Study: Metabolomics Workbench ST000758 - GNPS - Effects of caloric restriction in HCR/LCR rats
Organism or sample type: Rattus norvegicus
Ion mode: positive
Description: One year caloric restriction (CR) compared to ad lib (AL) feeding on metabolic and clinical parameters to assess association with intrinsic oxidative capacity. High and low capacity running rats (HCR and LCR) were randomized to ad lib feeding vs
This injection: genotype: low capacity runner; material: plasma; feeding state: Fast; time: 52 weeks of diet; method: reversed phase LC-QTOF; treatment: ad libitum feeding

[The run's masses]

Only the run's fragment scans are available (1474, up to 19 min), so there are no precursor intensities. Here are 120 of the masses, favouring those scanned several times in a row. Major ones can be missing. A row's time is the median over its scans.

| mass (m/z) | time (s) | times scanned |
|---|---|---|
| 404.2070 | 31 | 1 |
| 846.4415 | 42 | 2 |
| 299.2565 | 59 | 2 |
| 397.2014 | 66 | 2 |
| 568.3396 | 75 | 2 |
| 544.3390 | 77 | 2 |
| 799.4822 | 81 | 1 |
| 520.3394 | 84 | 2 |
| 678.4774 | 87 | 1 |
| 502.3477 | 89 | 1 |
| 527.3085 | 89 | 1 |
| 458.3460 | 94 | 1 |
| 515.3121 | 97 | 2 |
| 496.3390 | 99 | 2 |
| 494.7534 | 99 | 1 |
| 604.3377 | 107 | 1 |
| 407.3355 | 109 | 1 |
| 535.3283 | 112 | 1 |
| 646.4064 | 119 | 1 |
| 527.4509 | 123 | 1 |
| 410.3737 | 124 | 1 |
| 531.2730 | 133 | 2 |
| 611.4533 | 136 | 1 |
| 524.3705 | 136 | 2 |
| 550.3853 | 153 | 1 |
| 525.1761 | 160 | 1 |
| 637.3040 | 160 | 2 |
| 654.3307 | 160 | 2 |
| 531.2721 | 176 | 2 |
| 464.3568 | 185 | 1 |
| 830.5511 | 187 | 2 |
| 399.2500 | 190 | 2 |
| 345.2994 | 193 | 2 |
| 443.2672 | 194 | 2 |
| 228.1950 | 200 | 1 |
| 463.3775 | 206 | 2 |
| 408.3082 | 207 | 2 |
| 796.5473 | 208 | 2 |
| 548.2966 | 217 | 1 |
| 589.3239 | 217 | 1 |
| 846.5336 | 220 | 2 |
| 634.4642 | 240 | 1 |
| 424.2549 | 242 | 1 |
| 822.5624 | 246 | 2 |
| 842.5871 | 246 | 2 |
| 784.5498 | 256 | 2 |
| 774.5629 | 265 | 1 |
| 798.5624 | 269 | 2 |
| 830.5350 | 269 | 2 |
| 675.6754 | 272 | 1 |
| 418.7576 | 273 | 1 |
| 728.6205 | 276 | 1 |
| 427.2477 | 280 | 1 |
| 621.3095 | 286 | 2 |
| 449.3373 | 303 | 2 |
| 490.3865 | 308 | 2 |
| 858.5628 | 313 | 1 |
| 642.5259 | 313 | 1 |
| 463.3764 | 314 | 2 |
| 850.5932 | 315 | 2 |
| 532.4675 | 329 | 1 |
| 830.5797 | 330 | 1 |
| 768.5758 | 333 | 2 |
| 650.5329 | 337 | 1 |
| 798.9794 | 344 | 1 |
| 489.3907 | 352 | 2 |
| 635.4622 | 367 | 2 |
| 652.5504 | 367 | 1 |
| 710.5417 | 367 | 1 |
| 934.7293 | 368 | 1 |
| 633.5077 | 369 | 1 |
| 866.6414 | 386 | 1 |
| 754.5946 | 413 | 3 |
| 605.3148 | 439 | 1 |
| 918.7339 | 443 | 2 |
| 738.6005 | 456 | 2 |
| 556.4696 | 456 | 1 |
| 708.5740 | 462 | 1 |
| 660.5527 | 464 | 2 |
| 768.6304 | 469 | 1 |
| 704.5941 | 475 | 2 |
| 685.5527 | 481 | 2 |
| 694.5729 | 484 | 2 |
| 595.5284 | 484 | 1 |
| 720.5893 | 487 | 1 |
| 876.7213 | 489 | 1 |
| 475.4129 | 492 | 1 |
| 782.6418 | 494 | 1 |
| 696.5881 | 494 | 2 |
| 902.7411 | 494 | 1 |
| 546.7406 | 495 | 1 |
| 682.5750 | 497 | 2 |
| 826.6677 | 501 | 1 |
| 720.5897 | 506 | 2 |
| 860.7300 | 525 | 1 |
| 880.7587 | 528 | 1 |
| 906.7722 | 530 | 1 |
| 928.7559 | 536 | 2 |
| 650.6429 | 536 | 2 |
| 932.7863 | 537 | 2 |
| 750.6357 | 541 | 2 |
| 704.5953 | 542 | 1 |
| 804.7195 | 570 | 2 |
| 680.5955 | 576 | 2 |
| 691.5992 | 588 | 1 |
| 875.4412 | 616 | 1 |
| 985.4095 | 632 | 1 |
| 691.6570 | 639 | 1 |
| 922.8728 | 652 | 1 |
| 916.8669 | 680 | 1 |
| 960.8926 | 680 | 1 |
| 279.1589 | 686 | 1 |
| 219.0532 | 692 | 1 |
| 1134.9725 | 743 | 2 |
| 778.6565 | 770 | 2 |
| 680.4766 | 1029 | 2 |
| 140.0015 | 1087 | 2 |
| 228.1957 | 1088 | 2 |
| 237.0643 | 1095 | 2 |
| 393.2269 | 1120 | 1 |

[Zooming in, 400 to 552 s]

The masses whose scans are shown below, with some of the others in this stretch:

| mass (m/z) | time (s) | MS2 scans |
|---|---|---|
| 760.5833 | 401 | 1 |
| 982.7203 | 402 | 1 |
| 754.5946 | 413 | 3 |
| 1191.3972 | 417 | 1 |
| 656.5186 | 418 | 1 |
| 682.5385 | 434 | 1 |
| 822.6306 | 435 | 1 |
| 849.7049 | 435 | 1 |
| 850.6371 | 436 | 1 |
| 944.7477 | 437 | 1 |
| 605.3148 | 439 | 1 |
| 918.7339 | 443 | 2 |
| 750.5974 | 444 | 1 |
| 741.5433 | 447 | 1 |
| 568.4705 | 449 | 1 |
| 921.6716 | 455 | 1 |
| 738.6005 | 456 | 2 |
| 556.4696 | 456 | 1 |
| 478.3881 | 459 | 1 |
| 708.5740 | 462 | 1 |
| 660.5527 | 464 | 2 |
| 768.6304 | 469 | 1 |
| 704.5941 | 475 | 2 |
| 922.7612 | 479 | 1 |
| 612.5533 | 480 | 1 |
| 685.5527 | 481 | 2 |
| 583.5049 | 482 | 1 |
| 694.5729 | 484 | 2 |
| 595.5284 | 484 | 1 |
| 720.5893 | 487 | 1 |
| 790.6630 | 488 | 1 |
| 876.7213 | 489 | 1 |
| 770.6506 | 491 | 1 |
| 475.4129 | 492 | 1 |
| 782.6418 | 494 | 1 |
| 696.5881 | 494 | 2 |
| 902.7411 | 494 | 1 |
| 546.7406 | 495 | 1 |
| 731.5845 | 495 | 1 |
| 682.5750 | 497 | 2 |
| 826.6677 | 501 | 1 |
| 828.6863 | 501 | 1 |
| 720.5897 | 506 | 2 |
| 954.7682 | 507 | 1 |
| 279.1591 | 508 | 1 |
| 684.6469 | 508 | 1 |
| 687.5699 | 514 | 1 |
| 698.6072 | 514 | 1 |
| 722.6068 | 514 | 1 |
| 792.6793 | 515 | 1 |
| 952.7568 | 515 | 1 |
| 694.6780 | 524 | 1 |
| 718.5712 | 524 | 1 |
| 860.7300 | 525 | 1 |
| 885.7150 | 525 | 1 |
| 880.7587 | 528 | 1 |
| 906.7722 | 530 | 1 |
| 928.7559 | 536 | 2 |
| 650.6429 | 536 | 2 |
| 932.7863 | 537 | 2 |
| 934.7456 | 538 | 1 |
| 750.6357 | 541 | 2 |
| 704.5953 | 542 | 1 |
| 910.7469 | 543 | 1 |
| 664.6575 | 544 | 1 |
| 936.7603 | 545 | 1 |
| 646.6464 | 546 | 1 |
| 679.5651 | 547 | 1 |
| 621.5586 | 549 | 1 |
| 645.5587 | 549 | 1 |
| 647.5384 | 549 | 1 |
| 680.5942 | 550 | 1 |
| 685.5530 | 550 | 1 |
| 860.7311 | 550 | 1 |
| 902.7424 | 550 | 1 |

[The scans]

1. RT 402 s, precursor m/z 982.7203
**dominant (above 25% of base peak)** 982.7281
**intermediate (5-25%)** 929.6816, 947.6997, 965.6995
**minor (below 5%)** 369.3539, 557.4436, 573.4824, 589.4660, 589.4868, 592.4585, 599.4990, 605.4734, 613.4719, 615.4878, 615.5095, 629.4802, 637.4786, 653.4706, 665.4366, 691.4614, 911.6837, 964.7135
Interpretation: Precursor loses NH3 to 965.6995, H2O to 964.7135. No formula scored well. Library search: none.

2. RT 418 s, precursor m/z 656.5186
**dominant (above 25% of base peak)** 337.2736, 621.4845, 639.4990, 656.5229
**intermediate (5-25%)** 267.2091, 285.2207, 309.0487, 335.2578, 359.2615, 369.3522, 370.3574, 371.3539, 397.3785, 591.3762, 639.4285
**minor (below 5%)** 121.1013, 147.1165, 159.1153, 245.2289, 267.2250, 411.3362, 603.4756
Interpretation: Ion formula probably C41H70NO5+. Estimated probability 0.88. Class: Glycerolipids. A better scan would help confirm this.
Peak assignments: 121.1013: C9H13+; 147.1165: C11H15+; 285.2207: C20H29O+; 335.2578: C21H35O3+; 337.2736: C21H37O3+; 369.3522: C27H45+; 371.3539: C23H47O3+; 603.4756: C41H63O3+ loss of 2 H2O + NH3; 639.4990: C41H67O5+ loss of NH3; 656.5229: C41H70NO5+ precursor

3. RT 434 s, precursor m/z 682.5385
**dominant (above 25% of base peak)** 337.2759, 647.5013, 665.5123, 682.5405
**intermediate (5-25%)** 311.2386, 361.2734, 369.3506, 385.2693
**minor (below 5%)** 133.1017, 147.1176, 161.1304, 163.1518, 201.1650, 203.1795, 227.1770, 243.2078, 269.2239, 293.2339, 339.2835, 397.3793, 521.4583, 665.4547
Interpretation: Ion formula probably C43H72NO5+.
Peak assignments: 133.1017: C10H13+; 147.1176: C11H15+; 293.2339: C15H33O5+; 311.2386: C22H31O+; 337.2759: C21H37O3+; 361.2734: C23H37O3+; 369.3506: C27H45+; 521.4583: C33H61O4+ loss of C10H11NO; 647.5013: C43H67O4+ loss of H2O + NH3; 665.5123: C43H69O5+ loss of NH3; 682.5405: C43H72NO5+ precursor

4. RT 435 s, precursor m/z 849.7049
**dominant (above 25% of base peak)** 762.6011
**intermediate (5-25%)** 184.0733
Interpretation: Composition C47H98N2O8P+; not identified further. Estimated probability 0.96.
Peak assignments: 184.0733: C5H15NO4P+; 762.6011: C42H85NO8P+ loss of C5H13N

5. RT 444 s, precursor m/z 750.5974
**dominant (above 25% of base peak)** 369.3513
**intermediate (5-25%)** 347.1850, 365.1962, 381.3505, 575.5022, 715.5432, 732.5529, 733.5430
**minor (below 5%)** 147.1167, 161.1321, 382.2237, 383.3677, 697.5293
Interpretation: Formula candidates: C41H85NO8P+, score 0.55. The first would be C41H84NO8P as [M+H]+. If C41H85NO8P+: peaks explained: 383.3677 C28H47+, 381.3505 C28H45+, 369.3513 C27H45+. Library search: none.

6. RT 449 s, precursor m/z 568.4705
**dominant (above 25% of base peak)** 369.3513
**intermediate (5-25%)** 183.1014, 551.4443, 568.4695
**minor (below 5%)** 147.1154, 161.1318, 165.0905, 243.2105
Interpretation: Ion formula probably C37H62NO3+. Estimated probability 0.79. Class: Steroids and steroid derivatives.
Peak assignments: 183.1014: C10H15O3+; 369.3513: C27H45+ loss of C10H17NO3; 551.4443: C37H59O3+ loss of NH3; 568.4695: C37H62NO3+ precursor

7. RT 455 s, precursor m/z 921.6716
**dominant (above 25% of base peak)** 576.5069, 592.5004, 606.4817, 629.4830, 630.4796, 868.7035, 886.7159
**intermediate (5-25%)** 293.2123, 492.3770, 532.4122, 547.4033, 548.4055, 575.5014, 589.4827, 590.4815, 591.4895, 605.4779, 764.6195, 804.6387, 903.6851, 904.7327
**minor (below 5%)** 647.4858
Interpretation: Ion formula probably C55H94NaO9+. Another ion of the same compound would help confirm this.

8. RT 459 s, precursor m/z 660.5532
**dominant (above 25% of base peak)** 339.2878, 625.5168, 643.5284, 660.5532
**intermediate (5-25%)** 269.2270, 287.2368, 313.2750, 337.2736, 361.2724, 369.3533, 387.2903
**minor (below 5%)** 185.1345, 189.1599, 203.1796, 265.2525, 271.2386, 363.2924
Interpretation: [M+NH4]+ of DG 38:5, C41H70O5 (rule-based lipid annotation).
Peak assignments: 203.1796: C15H23+; 269.2270: C20H29+; 287.2368: C20H31O+; 313.2750: C19H37O3+; 337.2736: C21H37O3+; 339.2878: C21H39O3+; 361.2724: C23H37O3+; 369.3533: C27H45+; 387.2903: C25H39O3+; 625.5168: C41H69O4+ loss of H2O + NH3; 643.5284: C41H71O5+ loss of NH3; 660.5532: C41H74NO5+ precursor

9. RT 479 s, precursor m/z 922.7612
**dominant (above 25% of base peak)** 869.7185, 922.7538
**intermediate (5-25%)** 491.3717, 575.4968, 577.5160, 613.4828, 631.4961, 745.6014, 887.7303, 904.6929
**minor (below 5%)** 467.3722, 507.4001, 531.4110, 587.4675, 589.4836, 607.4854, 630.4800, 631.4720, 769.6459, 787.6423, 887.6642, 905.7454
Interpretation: Ion formula probably C55H102NO9+. The selected precursor is its M+2 isotope peak.

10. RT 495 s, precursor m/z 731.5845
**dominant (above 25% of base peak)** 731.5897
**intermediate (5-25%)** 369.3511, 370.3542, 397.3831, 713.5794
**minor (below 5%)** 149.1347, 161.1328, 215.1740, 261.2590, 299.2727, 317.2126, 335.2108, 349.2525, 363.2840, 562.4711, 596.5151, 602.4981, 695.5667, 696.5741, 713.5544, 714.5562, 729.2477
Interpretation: Precursor loses H2O to 713.5794. Fragments with one fitting formula: 161.1328 C12H17+. No formula scored well. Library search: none.

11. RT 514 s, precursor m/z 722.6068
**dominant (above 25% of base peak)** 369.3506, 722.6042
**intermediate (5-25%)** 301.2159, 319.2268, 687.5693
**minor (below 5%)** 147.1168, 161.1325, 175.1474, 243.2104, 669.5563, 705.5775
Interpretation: Composition C47H80NO4+; not identified further. Estimated probability 0.99. Class: Steroids and steroid derivatives.
Peak assignments: 301.2159: C20H29O2+; 319.2268: C20H31O3+; 369.3506: C27H45+; 687.5693: C47H75O3+ loss of H2O + NH3; 722.6042: C47H80NO4+ precursor

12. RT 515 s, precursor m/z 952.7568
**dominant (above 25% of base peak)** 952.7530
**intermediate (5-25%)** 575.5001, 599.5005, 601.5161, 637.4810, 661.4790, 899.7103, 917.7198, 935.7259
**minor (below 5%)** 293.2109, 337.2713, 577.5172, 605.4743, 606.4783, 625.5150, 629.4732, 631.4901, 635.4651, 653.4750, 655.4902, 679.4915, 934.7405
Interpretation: Composition C57H103NNaO8+; not identified further. Another ion of the same compound would help confirm this. Estimated probability 0.92.
Peak assignments: 293.2109: C18H29O3+; 337.2713: C19H38NaO3+; 575.5001: C35H68NaO4+; 599.5005: C37H68NaO4+; 601.5161: C37H70NaO4+; 605.4743: C35H66NaO6+; 625.5150: C39H70NaO4+; 629.4732: C37H66NaO6+; 631.4901: C37H68NaO6+; 635.4651: C39H64NaO5+; 637.4810: C39H66NaO5+; 653.4750: C39H66NaO6+; 679.4915: C41H68NaO6+; 952.7530: C57H103NNaO8+ precursor

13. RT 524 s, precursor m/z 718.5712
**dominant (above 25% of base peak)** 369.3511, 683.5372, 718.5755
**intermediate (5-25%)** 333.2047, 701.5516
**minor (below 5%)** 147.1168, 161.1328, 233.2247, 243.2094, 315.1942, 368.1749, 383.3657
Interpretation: Composition C45H77NNaO4+; not identified further. Another ion of the same compound would help confirm this. Estimated probability 0.97.
Peak assignments: 701.5516: C45H74NaO4+ loss of NH3; 718.5755: C45H77NNaO4+ precursor

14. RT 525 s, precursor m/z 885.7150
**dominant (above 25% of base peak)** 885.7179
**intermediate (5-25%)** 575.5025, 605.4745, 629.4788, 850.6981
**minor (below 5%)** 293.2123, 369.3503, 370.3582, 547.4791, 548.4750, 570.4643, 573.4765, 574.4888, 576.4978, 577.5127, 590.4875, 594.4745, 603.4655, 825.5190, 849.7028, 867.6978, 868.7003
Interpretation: Composition C55H97O8+; not identified further. Another ion of the same compound would help confirm this.

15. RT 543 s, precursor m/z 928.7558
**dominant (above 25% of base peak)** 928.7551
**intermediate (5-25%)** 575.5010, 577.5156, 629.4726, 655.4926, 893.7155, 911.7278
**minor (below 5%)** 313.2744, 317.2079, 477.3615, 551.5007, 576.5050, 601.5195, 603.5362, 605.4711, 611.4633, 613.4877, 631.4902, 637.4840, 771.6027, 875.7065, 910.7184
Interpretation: Ion formula probably C57H102NO8+. Another ion of the same compound would help confirm this.

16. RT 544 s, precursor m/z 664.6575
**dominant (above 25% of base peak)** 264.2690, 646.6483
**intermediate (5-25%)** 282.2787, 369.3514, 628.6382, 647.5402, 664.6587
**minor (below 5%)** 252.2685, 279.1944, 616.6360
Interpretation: Lipid: Cer 18:1;O2/25:0 (C43H85NO3, [M+H]+). Double-bond positions are not determined.
Peak assignments: 264.2690: C18H34N+; 282.2787: C18H36NO+; 628.6382: C43H82NO+ loss of 2 H2O; 646.6483: C43H84NO2+ loss of H2O; 664.6587: C43H86NO3+ precursor

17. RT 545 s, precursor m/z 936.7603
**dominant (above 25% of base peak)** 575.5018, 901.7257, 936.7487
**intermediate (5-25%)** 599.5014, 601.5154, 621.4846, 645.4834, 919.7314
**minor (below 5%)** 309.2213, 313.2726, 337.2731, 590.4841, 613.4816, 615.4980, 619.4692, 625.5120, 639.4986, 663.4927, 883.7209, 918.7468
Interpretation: Ion formula probably C59H102NO7+.
Peak assignments: 309.2213: C22H29O+; 575.5018: C37H67O4+; 599.5014: C39H67O4+; 901.7257: C59H97O6+ loss of H2O + NH3

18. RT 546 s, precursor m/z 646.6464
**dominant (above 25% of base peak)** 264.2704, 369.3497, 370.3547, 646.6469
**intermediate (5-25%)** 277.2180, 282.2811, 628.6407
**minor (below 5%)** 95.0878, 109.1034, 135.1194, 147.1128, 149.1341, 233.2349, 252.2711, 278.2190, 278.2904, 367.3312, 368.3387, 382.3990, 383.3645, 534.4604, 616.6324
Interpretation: Comes out with scan 16, and the two masses fit one molecule, C43H85NO3, as [M+H]+ there and [M+H-H2O]+ here. That would make the ion C43H84NO2+.

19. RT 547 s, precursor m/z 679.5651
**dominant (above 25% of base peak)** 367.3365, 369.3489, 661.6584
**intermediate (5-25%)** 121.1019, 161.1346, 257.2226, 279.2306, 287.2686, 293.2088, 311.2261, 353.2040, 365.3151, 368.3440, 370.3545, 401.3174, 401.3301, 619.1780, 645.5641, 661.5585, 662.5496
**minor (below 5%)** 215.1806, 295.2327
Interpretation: Ion formula probably C45H75O4+. A better scan would help confirm this.

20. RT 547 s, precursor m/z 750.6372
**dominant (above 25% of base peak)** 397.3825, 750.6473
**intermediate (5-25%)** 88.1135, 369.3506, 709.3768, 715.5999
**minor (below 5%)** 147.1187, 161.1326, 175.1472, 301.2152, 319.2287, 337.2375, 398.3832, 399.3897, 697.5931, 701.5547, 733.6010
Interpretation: Formula candidates: C49H84NO4+, score 0.62. If C49H84NO4+: peaks explained: 715.5999 C49H79O3+, 397.3825 C29H49+, 369.3506 C27H45+. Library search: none.

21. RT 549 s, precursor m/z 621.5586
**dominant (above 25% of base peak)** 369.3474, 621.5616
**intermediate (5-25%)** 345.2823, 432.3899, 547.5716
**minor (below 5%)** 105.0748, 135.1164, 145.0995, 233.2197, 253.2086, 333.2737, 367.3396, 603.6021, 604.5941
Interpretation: Ion formula probably C43H73O2+.

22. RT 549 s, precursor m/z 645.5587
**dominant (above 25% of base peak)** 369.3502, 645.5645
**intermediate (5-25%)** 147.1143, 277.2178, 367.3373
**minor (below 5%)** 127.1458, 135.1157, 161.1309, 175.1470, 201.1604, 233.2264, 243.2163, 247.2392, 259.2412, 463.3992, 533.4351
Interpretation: A weak lead: CE 18:4, C45H72O2, [M+H]+. Estimated probability 0.59.
Peak assignments: 277.2178: C18H29O2+; 367.3373: C27H43+; 369.3502: C27H45+; 645.5645: C45H73O2+ precursor

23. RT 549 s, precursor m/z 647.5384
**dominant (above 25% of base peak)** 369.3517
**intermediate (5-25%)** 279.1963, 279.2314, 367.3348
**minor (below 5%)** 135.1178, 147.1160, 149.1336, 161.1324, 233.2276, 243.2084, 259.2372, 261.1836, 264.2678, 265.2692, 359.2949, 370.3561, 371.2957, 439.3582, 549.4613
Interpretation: [M+H]+ of C44H70O3; a weak lead is CCCCCCCCCCOc1ccc(C(=O)OC2CCC3(C)C(=CCC4C3CCC3(C)C(C(C)CCCC(C)C)CCC43)C2)cc1 or something close to it. Estimated probability 0.51. Class: Steroids and steroid derivatives.
Peak assignments: 279.1963: C17H27O3+; 279.2314: C18H31O2+; 367.3348: C27H43+; 369.3517: C27H45+
Possible structures for C44H70O3 [M+H]+ (probability): 0.26 CCCCCCCCCCOc1ccc(C(=O)OC2CCC3(C)C(=CCC4C3CCC3(C)C(C(C)CCCC(C)C)CCC43)C2)cc1; 0.04 CC(C)CCCC(C)C1CCC2C3CC=C4CC(OC(=O)CCCCCCCCCCOc5ccccc5)CCC4(C)C3CCC12C (in silico); 0.03 CC(C)CCCC(C)C1CCC2C3CC=C4CC(OC(=O)CCc5cc(C(C)(C)C)c(O)c(C(C)(C)C)c5)CCC4(C)C3CCC12C (in silico); 0.67 something else

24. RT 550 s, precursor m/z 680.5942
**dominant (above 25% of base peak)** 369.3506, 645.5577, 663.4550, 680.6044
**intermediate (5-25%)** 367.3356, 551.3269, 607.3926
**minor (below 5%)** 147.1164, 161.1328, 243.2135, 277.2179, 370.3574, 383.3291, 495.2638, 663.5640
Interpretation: Ion C45H78NO3+, likely [M+NH4]+ of C45H74O3; structure open. Estimated probability 0.99. Class: Steroids and steroid derivatives.
Peak assignments: 367.3356: C27H43+; 369.3506: C27H45+; 383.3291: C27H43O+; 645.5577: C45H73O2+ loss of H2O + NH3; 680.6044: C45H78NO3+ precursor

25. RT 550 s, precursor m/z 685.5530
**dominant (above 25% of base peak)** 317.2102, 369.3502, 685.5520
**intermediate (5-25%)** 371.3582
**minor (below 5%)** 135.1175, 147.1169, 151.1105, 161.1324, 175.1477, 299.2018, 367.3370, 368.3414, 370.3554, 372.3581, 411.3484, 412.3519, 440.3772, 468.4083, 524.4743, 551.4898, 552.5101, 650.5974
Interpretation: Ion formula probably C47H73O3+. Another ion of the same compound would help confirm this. Estimated probability 0.69.
Peak assignments: 299.2018: C20H27O2+; 317.2102: C20H29O3+; 369.3502: C27H45+; 685.5520: C47H73O3+ precursor

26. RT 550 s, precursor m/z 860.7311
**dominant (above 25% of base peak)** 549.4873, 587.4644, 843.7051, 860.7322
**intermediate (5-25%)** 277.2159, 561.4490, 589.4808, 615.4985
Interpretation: Ion formula probably C53H98NO7+.
Peak assignments: 277.2159: C18H29O2+; 549.4873: C35H65O4+; 561.4490: C35H61O5+; 587.4644: C37H63O5+; 589.4808: C37H65O5+; 615.4985: C39H67O5+; 843.7051: C53H95O7+ loss of NH3; 860.7322: C53H98NO7+ precursor

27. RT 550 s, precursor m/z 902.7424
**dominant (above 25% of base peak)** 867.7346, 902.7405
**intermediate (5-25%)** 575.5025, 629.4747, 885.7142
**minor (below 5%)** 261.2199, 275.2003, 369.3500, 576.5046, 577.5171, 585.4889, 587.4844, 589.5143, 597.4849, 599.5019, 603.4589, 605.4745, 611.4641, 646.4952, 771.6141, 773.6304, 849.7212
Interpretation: Composition C55H100NO8+; not identified further. Estimated probability 0.99. Class: Glycerolipids.
Peak assignments: 575.5025: C37H67O4+; 577.5171: C37H69O4+; 585.4889: C38H65O4+; 599.5019: C39H67O4+; 629.4747: C39H65O6+; 771.6141: C48H83O7+ loss of C7H17NO; 867.7346: C55H97NO6+•; 885.7142: C55H97O8+ loss of NH3; 902.7405: C55H100NO8+ precursor

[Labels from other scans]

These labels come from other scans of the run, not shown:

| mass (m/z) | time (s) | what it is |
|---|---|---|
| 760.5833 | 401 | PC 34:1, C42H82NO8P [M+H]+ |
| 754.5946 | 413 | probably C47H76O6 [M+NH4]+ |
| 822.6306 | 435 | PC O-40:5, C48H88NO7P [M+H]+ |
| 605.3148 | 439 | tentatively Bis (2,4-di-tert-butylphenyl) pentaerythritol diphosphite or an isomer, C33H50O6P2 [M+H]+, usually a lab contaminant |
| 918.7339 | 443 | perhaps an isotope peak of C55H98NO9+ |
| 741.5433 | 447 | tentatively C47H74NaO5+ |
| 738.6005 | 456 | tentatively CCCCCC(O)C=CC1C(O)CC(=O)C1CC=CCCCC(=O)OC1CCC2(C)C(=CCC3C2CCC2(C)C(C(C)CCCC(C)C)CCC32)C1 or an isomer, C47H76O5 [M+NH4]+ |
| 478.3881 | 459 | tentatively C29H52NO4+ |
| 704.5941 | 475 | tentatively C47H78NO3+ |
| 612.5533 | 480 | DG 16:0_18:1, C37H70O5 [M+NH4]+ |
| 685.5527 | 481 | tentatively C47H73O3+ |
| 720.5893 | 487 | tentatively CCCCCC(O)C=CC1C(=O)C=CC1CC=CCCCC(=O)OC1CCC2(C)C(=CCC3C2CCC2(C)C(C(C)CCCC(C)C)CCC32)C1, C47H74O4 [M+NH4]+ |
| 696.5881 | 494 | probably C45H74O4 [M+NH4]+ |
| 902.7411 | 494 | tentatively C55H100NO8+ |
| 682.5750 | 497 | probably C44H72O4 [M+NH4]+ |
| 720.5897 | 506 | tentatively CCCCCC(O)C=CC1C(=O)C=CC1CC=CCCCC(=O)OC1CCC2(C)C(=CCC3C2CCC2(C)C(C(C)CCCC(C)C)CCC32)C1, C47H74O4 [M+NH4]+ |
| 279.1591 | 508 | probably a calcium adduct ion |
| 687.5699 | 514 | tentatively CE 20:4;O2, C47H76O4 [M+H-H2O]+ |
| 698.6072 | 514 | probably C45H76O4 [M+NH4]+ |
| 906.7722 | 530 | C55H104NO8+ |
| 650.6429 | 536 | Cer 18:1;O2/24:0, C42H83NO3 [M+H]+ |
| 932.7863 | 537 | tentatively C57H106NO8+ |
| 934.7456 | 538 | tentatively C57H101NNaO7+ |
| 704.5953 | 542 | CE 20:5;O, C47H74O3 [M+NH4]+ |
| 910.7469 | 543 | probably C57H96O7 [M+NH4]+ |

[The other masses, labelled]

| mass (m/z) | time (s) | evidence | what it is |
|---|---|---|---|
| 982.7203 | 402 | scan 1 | unknown |
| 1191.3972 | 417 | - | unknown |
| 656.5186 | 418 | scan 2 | tentatively C41H70NO5+ |
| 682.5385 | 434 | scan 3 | tentatively C43H72NO5+ |
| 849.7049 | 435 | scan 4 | C47H98N2O8P+ |
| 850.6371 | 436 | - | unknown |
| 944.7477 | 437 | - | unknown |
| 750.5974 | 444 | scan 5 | unknown |
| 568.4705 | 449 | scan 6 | tentatively C37H62NO3+ |
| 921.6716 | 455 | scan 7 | tentatively C55H94NaO9+ |
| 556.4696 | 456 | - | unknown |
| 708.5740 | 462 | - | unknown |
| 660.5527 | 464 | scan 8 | DG 38:5, C41H70O5 [M+NH4]+ |
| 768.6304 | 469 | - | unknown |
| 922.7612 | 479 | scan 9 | perhaps an isotope peak of C55H102NO9+ |
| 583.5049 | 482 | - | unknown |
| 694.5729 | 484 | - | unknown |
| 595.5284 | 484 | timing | probably [M+H]+ of the molecule that gives 612.5533 (DG 16:0_18:1) |
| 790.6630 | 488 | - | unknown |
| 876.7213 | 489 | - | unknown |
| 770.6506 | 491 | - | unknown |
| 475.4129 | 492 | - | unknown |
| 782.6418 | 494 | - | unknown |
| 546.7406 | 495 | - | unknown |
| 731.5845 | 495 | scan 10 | unknown |
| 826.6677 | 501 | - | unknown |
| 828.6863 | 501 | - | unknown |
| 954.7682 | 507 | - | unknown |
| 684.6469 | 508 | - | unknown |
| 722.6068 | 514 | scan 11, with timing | probably [M+NH4]+ of the molecule that gives 687.5699 (tentatively CE 20:4;O2) |
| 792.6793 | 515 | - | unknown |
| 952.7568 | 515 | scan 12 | probably C57H103NNaO8+ |
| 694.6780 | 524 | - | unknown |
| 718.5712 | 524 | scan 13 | probably C45H77NNaO4+ |
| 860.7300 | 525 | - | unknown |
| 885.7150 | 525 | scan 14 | probably C55H97O8+ |
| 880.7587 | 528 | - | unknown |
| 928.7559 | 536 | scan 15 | tentatively C57H102NO8+ |
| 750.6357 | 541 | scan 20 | unknown |
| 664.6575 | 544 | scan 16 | Cer 18:1;O2/25:0, C43H85NO3 [M+H]+ |
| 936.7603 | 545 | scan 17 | tentatively C59H102NO7+ |
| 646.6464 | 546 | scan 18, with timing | probably [M+H-H2O]+ of the molecule that gives 664.6575 (Cer 18:1;O2/25:0) |
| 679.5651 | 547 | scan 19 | tentatively C45H75O4+ |
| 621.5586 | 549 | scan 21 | tentatively C43H73O2+ |
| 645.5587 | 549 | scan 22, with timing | tentatively CE 18:4, C45H72O2 [M+H]+, though it may just be [M+H-H2O]+ of the molecule that gives 680.5942 (C45H74O3) |
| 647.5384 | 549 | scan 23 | tentatively CCCCCCCCCCOc1ccc(C(=O)OC2CCC3(C)C(=CCC4C3CCC3(C)C(C(C)CCCC(C)C)CCC43)C2)cc1 or an isomer, C44H70O3 [M+H]+ |
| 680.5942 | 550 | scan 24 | probably C45H74O3 [M+NH4]+ |
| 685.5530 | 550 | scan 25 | tentatively C47H73O3+ |
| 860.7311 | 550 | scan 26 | tentatively C53H98NO7+ |
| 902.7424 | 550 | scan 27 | C55H100NO8+ |

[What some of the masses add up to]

- At 480 s, 2 masses probably come from one molecule, DG 16:0_18:1 (C37H70O5): 612.5533 [M+NH4]+ and 595.5284 [M+H]+.
- At 514 s, 2 masses probably come from one molecule, tentatively CE 20:4;O2 (C47H76O4): 687.5699 [M+H-H2O]+ and 722.6068 [M+NH4]+.
- At 544 s, 2 masses probably come from one molecule, Cer 18:1;O2/25:0 (C43H85NO3): 664.6575 [M+H]+ and 646.6464 [M+H-H2O]+.